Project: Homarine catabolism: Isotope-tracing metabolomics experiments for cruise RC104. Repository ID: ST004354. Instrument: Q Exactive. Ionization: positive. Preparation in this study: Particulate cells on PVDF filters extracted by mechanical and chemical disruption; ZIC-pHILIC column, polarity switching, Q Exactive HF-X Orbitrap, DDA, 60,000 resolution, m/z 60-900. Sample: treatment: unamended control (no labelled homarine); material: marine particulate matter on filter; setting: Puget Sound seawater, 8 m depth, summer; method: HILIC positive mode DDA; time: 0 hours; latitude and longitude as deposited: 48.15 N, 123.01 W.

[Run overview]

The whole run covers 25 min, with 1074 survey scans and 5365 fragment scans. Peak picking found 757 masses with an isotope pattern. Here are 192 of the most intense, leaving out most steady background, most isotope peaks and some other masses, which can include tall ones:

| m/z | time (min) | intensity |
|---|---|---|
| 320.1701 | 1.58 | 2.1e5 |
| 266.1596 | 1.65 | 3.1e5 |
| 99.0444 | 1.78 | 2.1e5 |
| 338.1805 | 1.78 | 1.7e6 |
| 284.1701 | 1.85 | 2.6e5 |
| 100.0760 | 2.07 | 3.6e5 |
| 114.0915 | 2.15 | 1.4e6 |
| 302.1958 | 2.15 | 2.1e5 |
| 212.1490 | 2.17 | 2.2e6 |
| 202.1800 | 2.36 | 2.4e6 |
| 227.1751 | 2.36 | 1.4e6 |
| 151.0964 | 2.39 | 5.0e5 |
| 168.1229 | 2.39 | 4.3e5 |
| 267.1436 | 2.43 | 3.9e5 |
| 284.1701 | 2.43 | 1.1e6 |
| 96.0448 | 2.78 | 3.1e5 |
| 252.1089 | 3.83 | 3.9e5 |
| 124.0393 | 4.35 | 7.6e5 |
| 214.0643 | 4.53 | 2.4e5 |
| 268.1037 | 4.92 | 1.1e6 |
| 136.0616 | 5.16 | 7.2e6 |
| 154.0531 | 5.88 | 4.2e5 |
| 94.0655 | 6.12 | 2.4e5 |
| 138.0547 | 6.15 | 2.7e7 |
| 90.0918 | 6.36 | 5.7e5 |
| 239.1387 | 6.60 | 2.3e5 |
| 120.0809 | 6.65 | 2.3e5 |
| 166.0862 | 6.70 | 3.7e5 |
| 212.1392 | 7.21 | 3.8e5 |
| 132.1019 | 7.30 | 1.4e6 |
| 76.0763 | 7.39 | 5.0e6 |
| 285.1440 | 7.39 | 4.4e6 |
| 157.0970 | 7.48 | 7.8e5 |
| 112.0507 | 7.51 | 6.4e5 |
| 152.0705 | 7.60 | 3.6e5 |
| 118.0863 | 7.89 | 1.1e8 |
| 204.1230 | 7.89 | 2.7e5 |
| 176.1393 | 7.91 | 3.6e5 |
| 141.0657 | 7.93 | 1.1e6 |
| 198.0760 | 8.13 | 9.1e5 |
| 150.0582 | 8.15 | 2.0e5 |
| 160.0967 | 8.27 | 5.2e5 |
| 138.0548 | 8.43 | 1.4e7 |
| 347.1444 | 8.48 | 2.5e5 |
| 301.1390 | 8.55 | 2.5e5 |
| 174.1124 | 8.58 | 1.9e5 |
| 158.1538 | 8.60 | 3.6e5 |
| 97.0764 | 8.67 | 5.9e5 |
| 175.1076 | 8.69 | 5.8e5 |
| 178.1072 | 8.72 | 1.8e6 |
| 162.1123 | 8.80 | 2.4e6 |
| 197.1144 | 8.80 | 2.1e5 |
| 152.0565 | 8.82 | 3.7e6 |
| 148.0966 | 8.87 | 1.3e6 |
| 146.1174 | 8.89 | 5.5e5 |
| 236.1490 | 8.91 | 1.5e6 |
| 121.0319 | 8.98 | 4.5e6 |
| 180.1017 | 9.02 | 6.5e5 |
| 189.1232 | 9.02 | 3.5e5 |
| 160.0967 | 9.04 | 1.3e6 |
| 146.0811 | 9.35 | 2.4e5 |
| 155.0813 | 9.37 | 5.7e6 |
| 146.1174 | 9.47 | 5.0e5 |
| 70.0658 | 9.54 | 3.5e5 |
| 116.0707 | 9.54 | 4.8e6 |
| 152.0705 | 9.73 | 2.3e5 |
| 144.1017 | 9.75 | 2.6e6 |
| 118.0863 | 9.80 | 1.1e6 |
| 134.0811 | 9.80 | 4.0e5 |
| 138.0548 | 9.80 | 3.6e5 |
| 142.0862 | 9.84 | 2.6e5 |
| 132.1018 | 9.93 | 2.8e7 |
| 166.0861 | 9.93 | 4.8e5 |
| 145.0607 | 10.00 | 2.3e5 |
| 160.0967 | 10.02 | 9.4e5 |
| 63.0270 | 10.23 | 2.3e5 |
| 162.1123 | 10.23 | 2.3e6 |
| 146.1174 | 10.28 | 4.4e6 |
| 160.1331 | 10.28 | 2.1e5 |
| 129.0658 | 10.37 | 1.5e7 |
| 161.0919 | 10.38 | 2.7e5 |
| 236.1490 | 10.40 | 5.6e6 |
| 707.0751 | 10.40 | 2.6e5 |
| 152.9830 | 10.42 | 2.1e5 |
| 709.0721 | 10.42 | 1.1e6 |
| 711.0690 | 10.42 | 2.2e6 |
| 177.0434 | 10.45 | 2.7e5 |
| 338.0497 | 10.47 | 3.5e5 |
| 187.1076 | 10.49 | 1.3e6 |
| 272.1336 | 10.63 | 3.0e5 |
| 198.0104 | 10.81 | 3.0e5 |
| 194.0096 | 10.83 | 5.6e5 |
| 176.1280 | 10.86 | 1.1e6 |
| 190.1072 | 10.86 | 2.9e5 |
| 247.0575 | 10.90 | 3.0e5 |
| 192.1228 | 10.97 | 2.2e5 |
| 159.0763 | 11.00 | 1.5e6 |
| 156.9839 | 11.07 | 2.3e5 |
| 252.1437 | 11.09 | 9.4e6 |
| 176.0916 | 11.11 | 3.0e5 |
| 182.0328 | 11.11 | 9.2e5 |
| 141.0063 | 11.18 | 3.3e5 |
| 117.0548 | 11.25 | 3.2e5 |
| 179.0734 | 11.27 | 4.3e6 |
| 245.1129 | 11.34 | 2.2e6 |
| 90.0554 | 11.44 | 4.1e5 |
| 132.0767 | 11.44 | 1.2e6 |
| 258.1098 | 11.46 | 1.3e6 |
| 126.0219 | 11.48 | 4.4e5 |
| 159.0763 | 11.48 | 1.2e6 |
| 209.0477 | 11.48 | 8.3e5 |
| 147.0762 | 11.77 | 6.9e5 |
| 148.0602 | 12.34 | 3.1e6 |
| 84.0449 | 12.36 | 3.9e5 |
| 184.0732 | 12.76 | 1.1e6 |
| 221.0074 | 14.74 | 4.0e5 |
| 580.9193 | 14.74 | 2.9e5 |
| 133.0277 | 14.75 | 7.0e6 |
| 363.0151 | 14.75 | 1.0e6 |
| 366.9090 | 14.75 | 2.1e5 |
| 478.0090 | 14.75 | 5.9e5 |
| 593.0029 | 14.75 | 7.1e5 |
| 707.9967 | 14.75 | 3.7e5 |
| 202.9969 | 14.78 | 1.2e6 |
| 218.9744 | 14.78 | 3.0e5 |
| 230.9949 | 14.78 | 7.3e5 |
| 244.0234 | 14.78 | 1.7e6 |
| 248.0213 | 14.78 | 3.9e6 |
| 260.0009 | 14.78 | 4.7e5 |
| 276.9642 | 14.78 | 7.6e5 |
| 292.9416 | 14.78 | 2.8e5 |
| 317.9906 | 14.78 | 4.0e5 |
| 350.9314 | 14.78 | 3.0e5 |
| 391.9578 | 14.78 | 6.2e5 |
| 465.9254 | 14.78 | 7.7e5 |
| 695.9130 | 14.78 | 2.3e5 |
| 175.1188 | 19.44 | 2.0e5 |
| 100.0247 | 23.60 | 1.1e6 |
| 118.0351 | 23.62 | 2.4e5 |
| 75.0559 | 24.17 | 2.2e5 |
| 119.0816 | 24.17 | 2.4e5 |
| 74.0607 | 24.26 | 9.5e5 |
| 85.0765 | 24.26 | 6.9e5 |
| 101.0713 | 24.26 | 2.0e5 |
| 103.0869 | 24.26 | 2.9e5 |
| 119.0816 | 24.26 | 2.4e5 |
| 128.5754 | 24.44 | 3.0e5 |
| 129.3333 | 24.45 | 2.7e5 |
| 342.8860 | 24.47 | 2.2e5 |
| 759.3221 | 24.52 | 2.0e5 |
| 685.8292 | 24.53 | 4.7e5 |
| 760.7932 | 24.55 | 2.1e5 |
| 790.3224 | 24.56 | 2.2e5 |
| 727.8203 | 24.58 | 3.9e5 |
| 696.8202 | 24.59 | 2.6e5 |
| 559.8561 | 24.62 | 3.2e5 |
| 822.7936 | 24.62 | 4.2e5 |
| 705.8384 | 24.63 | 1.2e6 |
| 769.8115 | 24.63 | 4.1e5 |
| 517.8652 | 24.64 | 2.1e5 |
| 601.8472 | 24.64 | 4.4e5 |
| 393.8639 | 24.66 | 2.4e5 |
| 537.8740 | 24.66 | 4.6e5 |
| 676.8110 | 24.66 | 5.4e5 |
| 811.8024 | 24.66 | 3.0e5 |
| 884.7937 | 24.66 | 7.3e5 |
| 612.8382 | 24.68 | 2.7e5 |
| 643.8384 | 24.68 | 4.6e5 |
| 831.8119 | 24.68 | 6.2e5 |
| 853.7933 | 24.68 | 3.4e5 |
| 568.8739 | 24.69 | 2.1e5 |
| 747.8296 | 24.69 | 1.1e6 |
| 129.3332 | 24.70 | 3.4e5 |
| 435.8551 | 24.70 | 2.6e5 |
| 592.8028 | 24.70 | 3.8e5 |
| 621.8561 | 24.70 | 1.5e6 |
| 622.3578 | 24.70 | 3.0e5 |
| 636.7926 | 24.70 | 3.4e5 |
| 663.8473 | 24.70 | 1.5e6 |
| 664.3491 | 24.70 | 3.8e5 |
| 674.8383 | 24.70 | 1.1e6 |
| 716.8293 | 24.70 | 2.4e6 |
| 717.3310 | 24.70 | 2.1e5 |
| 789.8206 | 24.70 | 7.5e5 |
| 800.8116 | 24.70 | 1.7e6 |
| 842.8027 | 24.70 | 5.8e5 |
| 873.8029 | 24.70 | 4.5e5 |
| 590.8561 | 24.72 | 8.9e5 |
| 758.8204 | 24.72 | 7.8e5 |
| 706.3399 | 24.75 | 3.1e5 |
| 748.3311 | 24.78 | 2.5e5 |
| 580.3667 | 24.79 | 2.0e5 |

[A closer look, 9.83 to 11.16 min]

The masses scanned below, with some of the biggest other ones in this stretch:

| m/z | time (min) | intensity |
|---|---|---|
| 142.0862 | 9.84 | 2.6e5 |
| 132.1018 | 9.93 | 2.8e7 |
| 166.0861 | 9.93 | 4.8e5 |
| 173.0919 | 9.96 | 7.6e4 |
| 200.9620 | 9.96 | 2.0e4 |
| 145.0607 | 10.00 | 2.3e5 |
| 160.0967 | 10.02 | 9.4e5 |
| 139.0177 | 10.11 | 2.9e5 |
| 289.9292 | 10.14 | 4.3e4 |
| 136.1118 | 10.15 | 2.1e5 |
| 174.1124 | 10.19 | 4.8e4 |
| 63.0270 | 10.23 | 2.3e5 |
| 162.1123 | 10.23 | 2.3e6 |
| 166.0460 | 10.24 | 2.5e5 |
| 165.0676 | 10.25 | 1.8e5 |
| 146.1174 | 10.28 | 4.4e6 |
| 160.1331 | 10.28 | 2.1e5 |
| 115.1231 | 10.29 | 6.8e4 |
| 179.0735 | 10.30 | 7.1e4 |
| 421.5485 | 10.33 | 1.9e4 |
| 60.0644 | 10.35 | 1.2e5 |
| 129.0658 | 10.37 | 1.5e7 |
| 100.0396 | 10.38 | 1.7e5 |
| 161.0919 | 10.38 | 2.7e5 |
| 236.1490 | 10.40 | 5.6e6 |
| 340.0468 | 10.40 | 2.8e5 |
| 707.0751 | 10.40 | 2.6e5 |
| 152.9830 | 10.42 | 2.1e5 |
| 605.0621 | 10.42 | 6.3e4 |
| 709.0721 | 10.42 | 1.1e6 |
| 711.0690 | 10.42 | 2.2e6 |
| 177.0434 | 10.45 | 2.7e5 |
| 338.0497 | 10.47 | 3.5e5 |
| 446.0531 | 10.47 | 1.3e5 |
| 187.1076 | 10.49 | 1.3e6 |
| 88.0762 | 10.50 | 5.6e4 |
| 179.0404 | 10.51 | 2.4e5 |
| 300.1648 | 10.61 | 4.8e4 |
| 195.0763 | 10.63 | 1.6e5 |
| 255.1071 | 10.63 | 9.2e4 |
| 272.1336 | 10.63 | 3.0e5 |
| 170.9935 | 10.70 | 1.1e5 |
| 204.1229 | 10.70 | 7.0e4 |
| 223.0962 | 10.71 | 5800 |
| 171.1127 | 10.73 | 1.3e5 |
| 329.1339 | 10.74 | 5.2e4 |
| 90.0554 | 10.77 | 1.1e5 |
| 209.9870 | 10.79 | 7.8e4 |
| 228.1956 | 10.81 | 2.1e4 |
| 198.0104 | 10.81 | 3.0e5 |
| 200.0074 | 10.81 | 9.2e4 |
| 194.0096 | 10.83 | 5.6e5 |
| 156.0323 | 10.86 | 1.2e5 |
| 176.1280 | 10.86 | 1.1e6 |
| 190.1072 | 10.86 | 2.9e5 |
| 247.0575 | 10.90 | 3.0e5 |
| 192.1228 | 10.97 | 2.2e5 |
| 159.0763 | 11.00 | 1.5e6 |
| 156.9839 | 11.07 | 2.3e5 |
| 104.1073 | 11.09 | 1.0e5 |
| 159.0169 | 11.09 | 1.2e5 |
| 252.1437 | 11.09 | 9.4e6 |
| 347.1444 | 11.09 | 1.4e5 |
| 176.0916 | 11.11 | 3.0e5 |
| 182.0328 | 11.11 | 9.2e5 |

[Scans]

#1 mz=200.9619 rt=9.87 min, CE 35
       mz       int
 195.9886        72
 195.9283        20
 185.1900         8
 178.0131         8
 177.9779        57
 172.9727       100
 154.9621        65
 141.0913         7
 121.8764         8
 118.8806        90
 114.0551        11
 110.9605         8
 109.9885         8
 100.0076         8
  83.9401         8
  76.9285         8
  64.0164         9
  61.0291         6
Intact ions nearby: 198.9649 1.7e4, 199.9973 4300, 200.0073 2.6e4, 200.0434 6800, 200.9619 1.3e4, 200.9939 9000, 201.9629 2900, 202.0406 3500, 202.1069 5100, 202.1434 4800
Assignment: Likely inorganic or metal-containing ion.

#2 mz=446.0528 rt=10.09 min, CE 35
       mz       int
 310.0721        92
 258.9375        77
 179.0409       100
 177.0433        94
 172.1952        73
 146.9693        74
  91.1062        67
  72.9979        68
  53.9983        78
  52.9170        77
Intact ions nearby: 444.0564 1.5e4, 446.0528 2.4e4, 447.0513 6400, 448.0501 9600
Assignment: [M+H]+ of C20H20BrN3O2S; best candidate, uncertain: O=S(=O)(NCCNCC=Cc1ccc(Br)cc1)c1cccc2cnccc12.

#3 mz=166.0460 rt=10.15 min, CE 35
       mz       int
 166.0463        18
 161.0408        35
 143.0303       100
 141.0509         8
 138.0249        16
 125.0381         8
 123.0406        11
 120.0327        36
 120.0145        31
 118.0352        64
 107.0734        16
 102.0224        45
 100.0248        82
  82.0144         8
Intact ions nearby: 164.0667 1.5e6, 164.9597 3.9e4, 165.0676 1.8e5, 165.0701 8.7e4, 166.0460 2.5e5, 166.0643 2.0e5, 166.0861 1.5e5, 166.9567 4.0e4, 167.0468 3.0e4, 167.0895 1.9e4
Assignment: Probably not a sample metabolite as such: magnesium adduct ion, MgC5H8N3O2+. The spectrum may be mixed.

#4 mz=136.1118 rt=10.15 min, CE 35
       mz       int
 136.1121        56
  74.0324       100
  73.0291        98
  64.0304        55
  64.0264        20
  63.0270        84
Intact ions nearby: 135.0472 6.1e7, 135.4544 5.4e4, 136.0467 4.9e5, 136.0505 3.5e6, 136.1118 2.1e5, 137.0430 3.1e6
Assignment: Ion formula probably C9H14N+. Much of the strong signal is not assigned to this ion. The spectrum may be mixed.

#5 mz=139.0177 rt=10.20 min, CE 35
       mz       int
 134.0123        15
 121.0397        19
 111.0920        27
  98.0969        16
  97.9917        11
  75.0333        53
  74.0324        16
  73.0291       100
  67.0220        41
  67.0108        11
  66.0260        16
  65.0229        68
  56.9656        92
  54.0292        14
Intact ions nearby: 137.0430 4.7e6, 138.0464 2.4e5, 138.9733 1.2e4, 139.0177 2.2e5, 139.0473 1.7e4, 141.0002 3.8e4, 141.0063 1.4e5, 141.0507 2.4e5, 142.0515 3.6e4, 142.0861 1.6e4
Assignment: Probably not a sample metabolite as such: calcium adduct ion, CaC4H7N2O+. This scan alone may not settle the call.

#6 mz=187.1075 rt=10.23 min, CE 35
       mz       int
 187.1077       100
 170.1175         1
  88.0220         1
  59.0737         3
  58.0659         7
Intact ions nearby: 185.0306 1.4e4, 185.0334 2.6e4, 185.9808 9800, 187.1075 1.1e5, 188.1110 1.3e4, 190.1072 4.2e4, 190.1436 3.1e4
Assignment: Likely formula C8H15N2O3 ([M]+, ion C8H15N2O3+).
Fragment ions: m/z 187.1077 precursor; m/z 58.0659 C3H8N+
Chance of each structure for C8H15N2O3 [M]+: C[N+](C)(C)N1C(=O)CCC1C(=O)O (in silico): 0.16; none of these: 0.84

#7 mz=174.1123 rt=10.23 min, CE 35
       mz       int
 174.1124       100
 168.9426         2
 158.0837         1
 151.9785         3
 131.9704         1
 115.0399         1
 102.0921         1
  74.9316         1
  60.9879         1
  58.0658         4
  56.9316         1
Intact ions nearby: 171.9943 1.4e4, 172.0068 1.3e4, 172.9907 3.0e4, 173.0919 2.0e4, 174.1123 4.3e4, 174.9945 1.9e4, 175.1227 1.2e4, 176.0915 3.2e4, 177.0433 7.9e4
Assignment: Ion formula probably C8H16NO3+.

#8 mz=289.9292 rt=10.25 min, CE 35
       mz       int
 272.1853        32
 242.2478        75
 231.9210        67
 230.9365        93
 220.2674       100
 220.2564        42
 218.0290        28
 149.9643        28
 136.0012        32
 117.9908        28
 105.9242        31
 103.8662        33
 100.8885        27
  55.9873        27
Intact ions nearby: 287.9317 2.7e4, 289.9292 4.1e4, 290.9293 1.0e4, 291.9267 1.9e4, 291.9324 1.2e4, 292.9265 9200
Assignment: Likely inorganic or metal-containing ion. This scan alone may not settle the call.

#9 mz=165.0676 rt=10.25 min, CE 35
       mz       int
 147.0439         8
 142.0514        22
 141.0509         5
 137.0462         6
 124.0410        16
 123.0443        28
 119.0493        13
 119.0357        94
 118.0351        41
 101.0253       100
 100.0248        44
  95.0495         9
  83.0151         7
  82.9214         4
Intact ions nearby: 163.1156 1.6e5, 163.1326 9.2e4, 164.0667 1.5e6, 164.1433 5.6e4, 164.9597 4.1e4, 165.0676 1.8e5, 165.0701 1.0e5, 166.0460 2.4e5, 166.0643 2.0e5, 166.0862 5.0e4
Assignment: Fragments with one fitting formula: 123.0443 C7H7O2+, 95.0495 C6H7O+. No formula scored well. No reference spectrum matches.

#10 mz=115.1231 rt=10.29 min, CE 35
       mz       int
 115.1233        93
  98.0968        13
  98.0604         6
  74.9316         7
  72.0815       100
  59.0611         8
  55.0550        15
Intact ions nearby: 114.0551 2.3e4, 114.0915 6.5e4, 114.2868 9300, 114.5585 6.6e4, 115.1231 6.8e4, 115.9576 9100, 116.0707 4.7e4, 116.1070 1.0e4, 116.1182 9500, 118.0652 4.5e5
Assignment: Likely formula C6H14N2 ([M+H]+, ion C6H15N2+).
Fragment ions: m/z 115.1233 precursor; m/z 98.0968 C6H12N+ (loss of NH3); m/z 72.0815 C4H10N+ (loss of C2H5N); m/z 59.0611 C2H7N2+ (loss of C4H8); m/z 55.0550 C4H7+ (loss of C2H8N2)
Chance of each structure for C6H14N2 [M+H]+: 2,4,5-trimethylimidazolidine, CC1NC(C)C(C)N1: 0.05; 2-methyl-1,3-diazepane, CC1NCCCCN1: 0.04; N'-ethenylbutane-1,4-diamine, C=CNCCCCN: 0.04; 2-(aziridin-1-yl)-2-methylpropan-1-amine, CC(C)(CN)N1CC1: 0.03; none of these: 0.84

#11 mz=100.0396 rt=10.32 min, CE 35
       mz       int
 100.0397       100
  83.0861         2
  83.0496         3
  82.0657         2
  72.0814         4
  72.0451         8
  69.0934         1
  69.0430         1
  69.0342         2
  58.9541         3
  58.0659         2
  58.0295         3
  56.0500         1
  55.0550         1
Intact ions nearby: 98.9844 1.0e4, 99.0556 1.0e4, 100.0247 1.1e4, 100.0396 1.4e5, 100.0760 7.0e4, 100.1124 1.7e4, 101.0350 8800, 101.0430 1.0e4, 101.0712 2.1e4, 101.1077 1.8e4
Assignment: Ion formula C4H6NO2+; adduct and structure open. May be an in-source fragment.

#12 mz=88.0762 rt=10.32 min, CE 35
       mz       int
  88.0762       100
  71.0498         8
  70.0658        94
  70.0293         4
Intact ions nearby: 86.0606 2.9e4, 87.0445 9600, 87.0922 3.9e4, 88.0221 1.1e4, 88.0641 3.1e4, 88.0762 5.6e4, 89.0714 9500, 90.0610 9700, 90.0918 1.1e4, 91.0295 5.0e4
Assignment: Likely formula C4H9NO ([M+H]+, ion C4H10NO+).
Fragment ions: m/z 88.0762 precursor; m/z 71.0498 C4H7O+ (loss of NH3); m/z 70.0658 C4H8N+ (loss of H2O)
Chance of each structure for C4H9NO [M+H]+: 3-aminobut-3-en-2-ol, C=C(N)C(C)O: 0.06; 1-aminobut-3-en-1-ol, C=CCC(N)O: 0.04; 2-methylazetidin-2-ol, CC1(O)CCN1: 0.04; none of these: 0.86

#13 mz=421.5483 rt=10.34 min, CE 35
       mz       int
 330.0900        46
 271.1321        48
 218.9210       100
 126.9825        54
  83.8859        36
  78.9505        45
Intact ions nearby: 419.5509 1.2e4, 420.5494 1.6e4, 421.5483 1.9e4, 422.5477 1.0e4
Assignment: Likely inorganic or metal-containing ion.

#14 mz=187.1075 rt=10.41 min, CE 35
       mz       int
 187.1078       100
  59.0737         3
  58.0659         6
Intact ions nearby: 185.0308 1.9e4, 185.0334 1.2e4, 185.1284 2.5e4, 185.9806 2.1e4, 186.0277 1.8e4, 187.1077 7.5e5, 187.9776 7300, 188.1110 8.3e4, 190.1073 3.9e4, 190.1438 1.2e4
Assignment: Likely formula C8H15N2O3 ([M]+, ion C8H15N2O3+).
Fragment ions: m/z 187.1078 precursor; m/z 58.0659 C3H8N+
Chance of each structure for C8H15N2O3 [M]+: C[N+](C)(C)N1C(=O)CCC1C(=O)O (in silico): 0.17; none of these: 0.83

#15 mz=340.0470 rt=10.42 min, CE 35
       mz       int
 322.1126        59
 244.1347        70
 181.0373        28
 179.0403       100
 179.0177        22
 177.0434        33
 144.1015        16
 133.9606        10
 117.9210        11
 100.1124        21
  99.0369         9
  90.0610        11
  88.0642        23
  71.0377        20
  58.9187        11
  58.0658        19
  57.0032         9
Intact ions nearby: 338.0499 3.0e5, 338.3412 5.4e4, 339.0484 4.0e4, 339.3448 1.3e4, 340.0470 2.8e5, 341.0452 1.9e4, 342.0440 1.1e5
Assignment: Fragments with one fitting formula: 100.1124 C6H14N+, 58.0658 C3H8N+. No formula scored well. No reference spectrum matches.

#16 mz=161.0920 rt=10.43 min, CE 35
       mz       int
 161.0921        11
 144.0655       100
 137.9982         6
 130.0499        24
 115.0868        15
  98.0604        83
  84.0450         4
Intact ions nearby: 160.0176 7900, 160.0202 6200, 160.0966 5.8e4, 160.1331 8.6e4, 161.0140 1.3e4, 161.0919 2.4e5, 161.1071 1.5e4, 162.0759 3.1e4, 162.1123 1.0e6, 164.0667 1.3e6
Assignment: [M+H]+ of C6H12N2O3; best candidate, uncertain: 5-amino-2-(methylamino)-5-oxopentanoic acid, CNC(CCC(N)=O)C(=O)O.
Fragment ions: m/z 161.0921 precursor; m/z 144.0655 C6H10NO3+ (loss of NH3); m/z 130.0499 C5H8NO3+ (loss of CH5N); m/z 115.0868 C5H11N2O+ (loss of CH2O2); m/z 98.0604 C5H8NO+ (loss of CH5NO2); m/z 84.0450 C4H6NO+ (loss of C2H7NO2)
Chance of each structure for C6H12N2O3 [M+H]+: 5-amino-2-(methylamino)-5-oxopentanoic acid, CNC(CCC(N)=O)C(=O)O: 0.68; none of these: 0.32

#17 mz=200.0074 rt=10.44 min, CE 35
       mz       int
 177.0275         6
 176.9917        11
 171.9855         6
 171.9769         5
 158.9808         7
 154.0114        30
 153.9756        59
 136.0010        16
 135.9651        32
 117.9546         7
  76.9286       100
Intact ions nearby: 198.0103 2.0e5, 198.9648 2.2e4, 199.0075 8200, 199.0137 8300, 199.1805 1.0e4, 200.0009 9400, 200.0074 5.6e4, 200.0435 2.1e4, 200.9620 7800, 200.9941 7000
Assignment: Likely inorganic or metal-containing ion.

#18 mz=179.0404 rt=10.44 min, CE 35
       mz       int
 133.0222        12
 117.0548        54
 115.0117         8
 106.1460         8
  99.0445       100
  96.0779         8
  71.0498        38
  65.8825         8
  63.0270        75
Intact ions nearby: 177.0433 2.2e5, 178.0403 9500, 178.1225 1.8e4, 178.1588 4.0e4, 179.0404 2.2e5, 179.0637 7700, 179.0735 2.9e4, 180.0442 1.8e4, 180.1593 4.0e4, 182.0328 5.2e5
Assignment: This mass peaks at the same time as that of scan 2, which has this ion among its fragments, so it may be a piece formed before the scan. Going by this scan only: No formula scored well. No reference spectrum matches.

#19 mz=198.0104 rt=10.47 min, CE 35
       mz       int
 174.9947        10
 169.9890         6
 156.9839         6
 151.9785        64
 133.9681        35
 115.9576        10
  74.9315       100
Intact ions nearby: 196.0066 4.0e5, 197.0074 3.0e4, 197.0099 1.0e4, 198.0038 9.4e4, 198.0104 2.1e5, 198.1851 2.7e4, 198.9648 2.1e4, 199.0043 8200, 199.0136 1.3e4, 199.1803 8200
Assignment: Likely inorganic or metal-containing ion.

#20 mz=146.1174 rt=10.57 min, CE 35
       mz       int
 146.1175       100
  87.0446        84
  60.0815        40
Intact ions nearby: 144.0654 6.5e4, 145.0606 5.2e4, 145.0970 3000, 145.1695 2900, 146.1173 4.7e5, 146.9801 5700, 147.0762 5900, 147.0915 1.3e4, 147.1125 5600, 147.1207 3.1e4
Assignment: Ion formula C7H16NO2+; adduct and structure open.
Fragment ions: m/z 146.1175 precursor; m/z 87.0446 C4H7O2+ (loss of C3H9N); m/z 60.0815 C3H10N+ (loss of C4H6O2)
Chance of each structure for C7H16NO2 [M]+: Deoxycarnitine, C[N+](C)(C)CCCC(=O)O: 0.41; Acetylcholine, CC(=O)OCC[N+](C)(C)C: 0.32; none of these: 0.27

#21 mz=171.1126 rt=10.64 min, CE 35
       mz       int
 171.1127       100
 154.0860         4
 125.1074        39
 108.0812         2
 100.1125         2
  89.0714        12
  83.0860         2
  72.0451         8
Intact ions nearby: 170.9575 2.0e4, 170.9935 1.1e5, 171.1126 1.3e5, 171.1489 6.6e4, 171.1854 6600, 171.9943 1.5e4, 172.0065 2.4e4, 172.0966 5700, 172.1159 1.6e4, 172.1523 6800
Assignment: Likely formula C8H14N2O2 ([M+H]+, ion C8H15N2O2+). Likely class: Carboxylic acids and derivatives. The spectrum may be mixed.
Fragment ions: m/z 171.1127 precursor; m/z 154.0860 C8H12NO2+ (loss of NH3); m/z 125.1074 C7H13N2+ (loss of CH2O2); m/z 108.0812 C7H10N+ (loss of CH5NO2); m/z 100.1125 C6H14N+ (loss of C2HNO2); m/z 89.0714 C3H9N2O+ (loss of C5H6O); m/z 83.0860 C6H11+ (loss of C2H4N2O2); m/z 72.0451 C3H6NO+ (loss of C5H9NO)

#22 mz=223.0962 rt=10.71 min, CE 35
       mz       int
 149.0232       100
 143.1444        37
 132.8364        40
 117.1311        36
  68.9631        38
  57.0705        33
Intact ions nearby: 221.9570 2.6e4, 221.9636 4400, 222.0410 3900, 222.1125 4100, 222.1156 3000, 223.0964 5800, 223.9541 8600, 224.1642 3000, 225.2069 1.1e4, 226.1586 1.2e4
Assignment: Likely formula C12H14O4 ([M+H]+, ion C12H15O4+).

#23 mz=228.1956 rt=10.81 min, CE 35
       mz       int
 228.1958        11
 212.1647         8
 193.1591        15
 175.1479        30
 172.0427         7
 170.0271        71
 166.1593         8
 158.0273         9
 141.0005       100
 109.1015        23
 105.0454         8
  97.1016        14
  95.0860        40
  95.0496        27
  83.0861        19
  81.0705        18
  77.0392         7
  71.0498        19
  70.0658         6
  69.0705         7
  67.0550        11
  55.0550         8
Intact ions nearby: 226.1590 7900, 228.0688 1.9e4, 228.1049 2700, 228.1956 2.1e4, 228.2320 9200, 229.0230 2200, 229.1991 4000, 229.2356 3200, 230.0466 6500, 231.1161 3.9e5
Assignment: Ion formula C13H26NO2+; adduct and structure open. The spectrum may be mixed.
Fragment ions: m/z 228.1958 precursor; m/z 212.1647 C12H22NO2+ (loss of CH4); m/z 193.1591 C13H21O+ (loss of H2O + NH3); m/z 175.1479 C13H19+ (loss of 2 H2O + NH3); m/z 166.1593 C11H20N+ (loss of C2H6O2); m/z 109.1015 C8H13+; m/z 97.1016 C7H13+; m/z 95.0860 C7H11+; m/z 95.0496 C6H7O+; m/z 83.0861 C6H11+; m/z 81.0705 C6H9+; m/z 77.0392 C6H5+; m/z 71.0498 C4H7O+; m/z 70.0658 C4H8N+; m/z 69.0705 C5H9+; m/z 67.0550 C5H7+; m/z 55.0550 C4H7+

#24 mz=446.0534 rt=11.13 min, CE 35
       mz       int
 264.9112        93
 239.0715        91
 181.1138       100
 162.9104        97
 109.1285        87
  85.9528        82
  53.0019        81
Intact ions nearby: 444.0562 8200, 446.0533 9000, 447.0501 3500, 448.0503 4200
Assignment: Ion formula probably C20H21BrN3O2S+. This scan alone may not settle the call. Much of the strong signal is not assigned to this ion.

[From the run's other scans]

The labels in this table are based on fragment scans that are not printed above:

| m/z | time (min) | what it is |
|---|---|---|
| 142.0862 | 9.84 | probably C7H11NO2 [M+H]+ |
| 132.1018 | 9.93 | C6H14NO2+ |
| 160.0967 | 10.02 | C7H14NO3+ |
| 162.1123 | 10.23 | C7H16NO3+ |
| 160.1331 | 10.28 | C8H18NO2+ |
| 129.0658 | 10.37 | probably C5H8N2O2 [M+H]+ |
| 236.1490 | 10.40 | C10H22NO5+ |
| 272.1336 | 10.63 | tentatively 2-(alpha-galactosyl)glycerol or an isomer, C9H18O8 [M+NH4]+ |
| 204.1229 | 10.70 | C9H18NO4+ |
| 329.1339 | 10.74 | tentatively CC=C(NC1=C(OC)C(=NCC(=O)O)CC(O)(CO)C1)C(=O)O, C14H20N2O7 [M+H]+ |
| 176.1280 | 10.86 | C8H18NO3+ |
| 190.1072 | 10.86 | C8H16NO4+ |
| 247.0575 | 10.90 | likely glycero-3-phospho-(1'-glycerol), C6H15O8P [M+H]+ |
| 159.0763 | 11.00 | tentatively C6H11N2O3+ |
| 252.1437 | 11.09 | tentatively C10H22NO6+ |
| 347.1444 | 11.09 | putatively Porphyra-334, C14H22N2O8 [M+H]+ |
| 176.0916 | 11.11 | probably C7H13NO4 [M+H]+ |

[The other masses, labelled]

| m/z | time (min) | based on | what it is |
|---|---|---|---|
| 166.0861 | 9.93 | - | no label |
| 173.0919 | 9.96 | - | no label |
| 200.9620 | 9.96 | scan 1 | probably an inorganic or metal-containing ion |
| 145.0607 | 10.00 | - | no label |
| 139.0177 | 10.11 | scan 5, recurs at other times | probably a calcium adduct ion (perhaps background, or a peak's tail) |
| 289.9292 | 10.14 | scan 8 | probably an inorganic or metal-containing ion |
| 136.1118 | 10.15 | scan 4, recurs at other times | tentatively C9H14N+ (the spectrum may be mixed) (perhaps background, or a peak's tail) |
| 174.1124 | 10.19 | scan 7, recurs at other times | tentatively C8H16NO3+ (perhaps background, or a peak's tail) |
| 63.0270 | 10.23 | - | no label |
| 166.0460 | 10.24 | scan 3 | probably a magnesium adduct ion |
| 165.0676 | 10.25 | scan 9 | no label |
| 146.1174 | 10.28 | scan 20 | C7H16NO2+ |
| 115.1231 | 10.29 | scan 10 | probably C6H14N2 [M+H]+ |
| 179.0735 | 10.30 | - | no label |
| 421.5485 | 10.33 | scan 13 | probably an inorganic or metal-containing ion |
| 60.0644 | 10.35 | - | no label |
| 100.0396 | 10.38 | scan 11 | probably C4H6NO2+ |
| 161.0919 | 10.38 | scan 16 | tentatively 5-amino-2-(methylamino)-5-oxopentanoic acid, C6H12N2O3 [M+H]+ |
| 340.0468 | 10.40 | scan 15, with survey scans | probably an isotope peak of 338.0497 |
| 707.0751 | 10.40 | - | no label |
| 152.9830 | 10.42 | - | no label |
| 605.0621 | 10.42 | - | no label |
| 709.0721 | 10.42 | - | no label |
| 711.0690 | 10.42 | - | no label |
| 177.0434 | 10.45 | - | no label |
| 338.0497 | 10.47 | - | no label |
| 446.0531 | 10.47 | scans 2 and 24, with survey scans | probably an isotope peak of 444.0562, and not the ion that its scan alone suggests |
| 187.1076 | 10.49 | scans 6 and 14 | probably C8H15N2O3 [M]+ |
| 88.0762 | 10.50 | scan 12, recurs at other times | probably C4H9NO [M+H]+ (perhaps background, or a peak's tail) |
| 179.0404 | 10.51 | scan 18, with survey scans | probably an isotope peak of 177.0434 |
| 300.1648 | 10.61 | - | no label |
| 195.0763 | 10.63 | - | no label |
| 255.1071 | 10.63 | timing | probably [M+H]+ of the molecule that gives 272.1336 (tentatively 2-(alpha-galactosyl)glycerol or an isomer) |
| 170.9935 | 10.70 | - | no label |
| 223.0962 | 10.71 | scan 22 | probably C12H14O4 [M+H]+ |
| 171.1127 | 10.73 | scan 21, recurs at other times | probably C8H14N2O2 [M+H]+ (the spectrum may be mixed) (perhaps background, or a peak's tail) |
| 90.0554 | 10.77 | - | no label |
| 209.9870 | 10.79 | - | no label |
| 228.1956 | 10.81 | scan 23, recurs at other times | C13H26NO2+ (the spectrum may be mixed) (perhaps background, or a peak's tail) |
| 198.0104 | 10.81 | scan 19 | probably an inorganic or metal-containing ion |
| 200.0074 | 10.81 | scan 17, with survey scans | probably an isotope peak of 198.0104 |
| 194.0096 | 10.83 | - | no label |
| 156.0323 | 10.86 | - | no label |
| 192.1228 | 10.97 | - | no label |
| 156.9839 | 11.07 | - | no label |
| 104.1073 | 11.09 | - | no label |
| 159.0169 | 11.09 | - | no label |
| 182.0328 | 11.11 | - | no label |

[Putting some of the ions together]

- At 10.63 min, 2 masses probably come from one molecule, tentatively 2-(alpha-galactosyl)glycerol or an isomer (C9H18O8): 272.1336 [M+NH4]+ and 255.1071 [M+H]+.